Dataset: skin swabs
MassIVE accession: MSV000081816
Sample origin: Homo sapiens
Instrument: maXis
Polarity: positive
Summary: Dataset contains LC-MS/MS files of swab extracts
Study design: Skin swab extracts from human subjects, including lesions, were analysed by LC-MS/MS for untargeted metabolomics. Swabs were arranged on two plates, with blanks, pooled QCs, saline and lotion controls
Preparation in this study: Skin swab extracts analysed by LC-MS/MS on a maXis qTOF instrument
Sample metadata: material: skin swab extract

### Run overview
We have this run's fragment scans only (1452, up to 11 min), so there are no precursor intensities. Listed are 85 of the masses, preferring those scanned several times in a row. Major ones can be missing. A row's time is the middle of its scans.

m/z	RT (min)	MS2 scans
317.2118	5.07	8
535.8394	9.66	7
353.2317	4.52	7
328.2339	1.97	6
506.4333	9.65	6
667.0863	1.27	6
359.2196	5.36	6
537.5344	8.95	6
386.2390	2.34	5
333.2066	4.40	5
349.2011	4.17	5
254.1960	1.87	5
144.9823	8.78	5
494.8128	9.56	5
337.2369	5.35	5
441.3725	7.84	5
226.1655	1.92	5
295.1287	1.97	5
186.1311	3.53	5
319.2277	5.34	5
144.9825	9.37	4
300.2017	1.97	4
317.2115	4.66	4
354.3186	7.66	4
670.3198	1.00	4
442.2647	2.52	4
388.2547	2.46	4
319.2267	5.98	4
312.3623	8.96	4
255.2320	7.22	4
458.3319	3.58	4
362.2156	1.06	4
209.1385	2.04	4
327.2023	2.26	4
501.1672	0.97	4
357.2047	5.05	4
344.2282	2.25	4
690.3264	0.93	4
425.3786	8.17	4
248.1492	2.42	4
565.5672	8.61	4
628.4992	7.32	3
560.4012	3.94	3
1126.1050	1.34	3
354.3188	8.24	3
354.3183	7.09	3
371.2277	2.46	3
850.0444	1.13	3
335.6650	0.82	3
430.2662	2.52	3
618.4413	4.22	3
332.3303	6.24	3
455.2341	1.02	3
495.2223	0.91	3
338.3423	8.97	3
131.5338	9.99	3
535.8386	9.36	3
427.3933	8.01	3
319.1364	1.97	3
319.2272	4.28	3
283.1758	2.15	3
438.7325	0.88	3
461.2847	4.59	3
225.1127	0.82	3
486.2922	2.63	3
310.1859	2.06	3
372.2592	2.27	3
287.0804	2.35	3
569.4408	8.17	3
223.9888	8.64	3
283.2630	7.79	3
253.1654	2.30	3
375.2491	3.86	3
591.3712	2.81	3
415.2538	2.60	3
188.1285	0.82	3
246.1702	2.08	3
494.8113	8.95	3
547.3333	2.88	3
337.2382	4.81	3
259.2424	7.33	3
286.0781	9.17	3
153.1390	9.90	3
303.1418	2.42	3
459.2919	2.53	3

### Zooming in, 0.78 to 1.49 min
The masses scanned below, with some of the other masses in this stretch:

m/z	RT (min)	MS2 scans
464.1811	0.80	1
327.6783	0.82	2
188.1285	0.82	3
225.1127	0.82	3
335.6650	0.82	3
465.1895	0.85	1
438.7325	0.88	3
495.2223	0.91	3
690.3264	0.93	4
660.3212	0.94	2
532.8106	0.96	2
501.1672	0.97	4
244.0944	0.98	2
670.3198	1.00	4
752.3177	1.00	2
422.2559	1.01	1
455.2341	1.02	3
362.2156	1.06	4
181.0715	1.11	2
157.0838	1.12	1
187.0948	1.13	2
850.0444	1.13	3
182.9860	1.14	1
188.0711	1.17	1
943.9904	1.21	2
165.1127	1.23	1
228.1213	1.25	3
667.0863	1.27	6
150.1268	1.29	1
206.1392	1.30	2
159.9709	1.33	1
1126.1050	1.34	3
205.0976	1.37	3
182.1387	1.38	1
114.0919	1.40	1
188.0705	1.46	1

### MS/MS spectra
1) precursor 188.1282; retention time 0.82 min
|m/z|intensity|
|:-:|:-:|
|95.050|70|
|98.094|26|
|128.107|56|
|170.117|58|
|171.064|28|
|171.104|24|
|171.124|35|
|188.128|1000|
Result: The ion is C9H18NO3+.
Peak formulas, by exact mass:
- m/z 188.128 precursor
- m/z 170.117 C9H16NO2+
- m/z 128.107 C7H14NO+
- m/z 95.050 C6H7O+

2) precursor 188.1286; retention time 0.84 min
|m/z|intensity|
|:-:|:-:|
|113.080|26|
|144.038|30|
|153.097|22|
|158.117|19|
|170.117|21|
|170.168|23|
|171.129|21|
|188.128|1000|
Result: Best ion formula, uncertain: C9H18NO3+.

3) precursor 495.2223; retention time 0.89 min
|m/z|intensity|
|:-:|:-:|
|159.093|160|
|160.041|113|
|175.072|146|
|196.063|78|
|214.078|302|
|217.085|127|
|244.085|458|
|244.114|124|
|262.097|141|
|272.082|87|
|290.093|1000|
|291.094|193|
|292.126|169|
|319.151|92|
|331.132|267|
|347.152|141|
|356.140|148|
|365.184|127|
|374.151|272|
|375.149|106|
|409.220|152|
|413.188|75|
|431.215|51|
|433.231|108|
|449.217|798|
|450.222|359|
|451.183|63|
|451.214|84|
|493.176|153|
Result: Candidate ion formulas, none certain: C26H31N4O6+, score 0.08. Losses from the precursor: CH2O2 to 449.217, C3H2O3 to 409.220.

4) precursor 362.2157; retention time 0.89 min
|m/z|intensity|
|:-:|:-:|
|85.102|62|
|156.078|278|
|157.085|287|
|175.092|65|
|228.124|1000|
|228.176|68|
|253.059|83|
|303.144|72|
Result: Candidate ion formulas, none certain: C17H32NO7+, score 0.54. Assuming C17H32NO7+: fragment formulas: 303.144 C14H23O7+, 228.176 C16H22N+, 228.124 C11H18NO4+, 157.085 C8H13O3+, 85.102 C6H13+.

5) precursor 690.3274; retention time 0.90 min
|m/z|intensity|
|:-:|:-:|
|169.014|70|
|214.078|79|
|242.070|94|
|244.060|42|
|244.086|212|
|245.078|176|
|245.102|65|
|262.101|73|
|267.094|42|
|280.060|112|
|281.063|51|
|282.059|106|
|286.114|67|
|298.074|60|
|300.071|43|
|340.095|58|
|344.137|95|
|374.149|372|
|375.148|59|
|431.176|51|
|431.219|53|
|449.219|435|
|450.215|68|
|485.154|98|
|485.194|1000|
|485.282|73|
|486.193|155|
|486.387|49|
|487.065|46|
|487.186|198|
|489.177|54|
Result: Candidate ion formulas, none certain: C39H48NO10+, score 0.11.

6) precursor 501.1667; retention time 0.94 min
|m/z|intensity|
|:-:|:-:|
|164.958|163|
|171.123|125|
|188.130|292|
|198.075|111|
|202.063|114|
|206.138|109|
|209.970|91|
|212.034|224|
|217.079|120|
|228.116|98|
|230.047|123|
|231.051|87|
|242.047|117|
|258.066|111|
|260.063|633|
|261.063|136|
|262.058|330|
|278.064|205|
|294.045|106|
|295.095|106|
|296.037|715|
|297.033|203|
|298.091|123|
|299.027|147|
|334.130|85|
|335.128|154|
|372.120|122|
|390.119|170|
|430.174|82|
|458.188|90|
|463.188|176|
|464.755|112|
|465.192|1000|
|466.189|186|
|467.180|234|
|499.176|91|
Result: Losses from the precursor: H2S to 467.180, HCl to 465.192, C5H7NO3 to 372.120, C8H13NO5 to 298.091.

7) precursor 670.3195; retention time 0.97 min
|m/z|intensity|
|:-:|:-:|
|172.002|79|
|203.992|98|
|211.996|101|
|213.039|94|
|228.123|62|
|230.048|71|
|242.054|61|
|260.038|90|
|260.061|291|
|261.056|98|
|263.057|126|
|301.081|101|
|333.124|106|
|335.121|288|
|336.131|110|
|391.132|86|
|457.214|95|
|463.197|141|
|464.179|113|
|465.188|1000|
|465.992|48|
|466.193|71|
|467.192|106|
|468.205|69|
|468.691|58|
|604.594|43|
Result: Candidate ion formulas, none certain: C34H49NNaO11+, score 0.10.

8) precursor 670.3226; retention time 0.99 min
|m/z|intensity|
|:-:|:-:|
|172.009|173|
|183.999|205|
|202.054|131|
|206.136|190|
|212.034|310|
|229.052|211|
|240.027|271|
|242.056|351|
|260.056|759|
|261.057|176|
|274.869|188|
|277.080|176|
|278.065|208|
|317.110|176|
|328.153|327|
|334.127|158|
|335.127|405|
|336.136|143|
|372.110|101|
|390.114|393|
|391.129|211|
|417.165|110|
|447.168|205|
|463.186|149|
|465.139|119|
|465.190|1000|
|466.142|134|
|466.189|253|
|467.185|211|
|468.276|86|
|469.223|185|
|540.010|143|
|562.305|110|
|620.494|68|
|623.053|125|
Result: Candidate ion formulas, none certain: C36H48NO11+, score 0.15.

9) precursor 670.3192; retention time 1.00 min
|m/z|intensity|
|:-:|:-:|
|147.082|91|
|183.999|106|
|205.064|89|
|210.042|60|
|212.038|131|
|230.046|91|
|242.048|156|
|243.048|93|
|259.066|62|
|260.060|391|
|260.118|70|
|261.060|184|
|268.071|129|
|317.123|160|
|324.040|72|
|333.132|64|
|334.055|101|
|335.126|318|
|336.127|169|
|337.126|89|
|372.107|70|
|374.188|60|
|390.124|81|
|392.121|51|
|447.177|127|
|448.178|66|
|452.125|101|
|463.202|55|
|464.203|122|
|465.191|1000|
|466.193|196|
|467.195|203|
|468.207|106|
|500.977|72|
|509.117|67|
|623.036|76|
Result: Candidate ion formulas, none certain: C34H49NNaO11+, score 0.10.

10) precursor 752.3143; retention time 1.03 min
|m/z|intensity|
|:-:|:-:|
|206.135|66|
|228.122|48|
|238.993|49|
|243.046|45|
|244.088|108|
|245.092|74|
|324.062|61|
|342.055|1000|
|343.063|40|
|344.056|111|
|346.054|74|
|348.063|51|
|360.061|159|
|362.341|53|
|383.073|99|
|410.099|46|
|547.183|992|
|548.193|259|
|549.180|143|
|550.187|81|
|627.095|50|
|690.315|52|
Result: Candidate ion formulas, none certain: C36H50NO16+, score 0.14.

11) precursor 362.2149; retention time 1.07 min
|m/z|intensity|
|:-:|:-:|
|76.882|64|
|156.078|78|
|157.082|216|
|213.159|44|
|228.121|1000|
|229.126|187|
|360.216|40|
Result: Candidate ion formulas, none certain: C15H33NNaO7+, score 0.08.

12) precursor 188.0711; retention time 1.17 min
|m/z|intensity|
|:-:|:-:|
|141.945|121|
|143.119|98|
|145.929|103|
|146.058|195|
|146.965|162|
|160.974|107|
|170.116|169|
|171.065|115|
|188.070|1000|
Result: The ion is C11H10NO2+. This scan alone may not settle the call.

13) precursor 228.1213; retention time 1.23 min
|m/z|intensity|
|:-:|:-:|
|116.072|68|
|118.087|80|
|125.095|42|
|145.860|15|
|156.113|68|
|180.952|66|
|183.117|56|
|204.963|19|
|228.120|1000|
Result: [M+Na]+ of C9H19NO4, probably Dexpanthenol, CC(C)(CO)C(O)C(=O)NCCCO. Another ion of the same compound would help confirm this.
Peak formulas, by exact mass:
- m/z 228.120 precursor
- m/z 118.087 C5H12NO2+
- m/z 116.072 C5H10NO2+

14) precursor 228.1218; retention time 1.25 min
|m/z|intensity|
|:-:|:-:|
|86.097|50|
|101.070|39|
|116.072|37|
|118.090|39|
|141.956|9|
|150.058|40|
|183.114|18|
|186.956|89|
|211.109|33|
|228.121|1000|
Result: The ion is C9H19NNaO4+. Another ion of the same compound would help confirm this.

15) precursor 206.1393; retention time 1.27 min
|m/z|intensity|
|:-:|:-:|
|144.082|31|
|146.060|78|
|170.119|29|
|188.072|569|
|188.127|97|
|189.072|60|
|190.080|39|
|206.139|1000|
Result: The ion is C9H20NO4+.

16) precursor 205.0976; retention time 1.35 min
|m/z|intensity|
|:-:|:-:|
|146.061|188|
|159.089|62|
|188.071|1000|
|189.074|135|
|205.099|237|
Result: The ion is C11H13N2O2+. Class: Indoles and derivatives.
Peak formulas, by exact mass:
- m/z 188.071 C11H10NO2+
- m/z 146.061 C9H8NO+

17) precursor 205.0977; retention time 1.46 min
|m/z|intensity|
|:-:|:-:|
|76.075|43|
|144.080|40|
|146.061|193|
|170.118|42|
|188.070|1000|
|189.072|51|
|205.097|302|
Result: C11H12N2O2, seen as [M+H]+. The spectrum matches Tryptophan, NC(Cc1c[nH]c2ccccc12)C(=O)O (MSI level 2). The isomer O=C(O)CNCc1c[nH]c2ccccc12 fits about as well. Compound class: Indoles and derivatives.
Peak formulas, by exact mass:
- m/z 205.097 precursor
- m/z 188.070 C11H10NO2+
- m/z 146.061 C9H8NO+
- m/z 144.080 C10H10N+

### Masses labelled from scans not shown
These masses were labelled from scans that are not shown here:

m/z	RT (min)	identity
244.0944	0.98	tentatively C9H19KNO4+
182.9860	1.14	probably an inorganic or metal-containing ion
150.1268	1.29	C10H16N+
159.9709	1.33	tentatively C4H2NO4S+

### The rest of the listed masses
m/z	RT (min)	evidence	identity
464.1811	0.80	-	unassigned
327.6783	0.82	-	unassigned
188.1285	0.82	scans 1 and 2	C9H18NO3+
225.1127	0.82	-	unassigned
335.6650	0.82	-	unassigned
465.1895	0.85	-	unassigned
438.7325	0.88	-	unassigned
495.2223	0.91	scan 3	unassigned
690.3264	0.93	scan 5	unassigned
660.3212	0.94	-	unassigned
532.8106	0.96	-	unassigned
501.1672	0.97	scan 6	unassigned
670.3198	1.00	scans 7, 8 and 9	unassigned
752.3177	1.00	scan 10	unassigned
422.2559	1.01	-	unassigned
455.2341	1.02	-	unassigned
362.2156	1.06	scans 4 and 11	unassigned
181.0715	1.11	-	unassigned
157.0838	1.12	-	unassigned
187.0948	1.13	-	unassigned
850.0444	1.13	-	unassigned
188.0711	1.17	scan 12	probably C11H10NO2+
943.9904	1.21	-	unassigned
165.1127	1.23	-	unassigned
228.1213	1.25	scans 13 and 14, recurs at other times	likely Dexpanthenol, C9H19NO4 [M+Na]+ (perhaps background, or a peak's tail)
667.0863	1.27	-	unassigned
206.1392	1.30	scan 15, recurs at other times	probably C9H20NO4+ (perhaps background, or a peak's tail)
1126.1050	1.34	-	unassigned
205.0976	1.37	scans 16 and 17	putatively Tryptophan or an isomer, C11H12N2O2 [M+H]+
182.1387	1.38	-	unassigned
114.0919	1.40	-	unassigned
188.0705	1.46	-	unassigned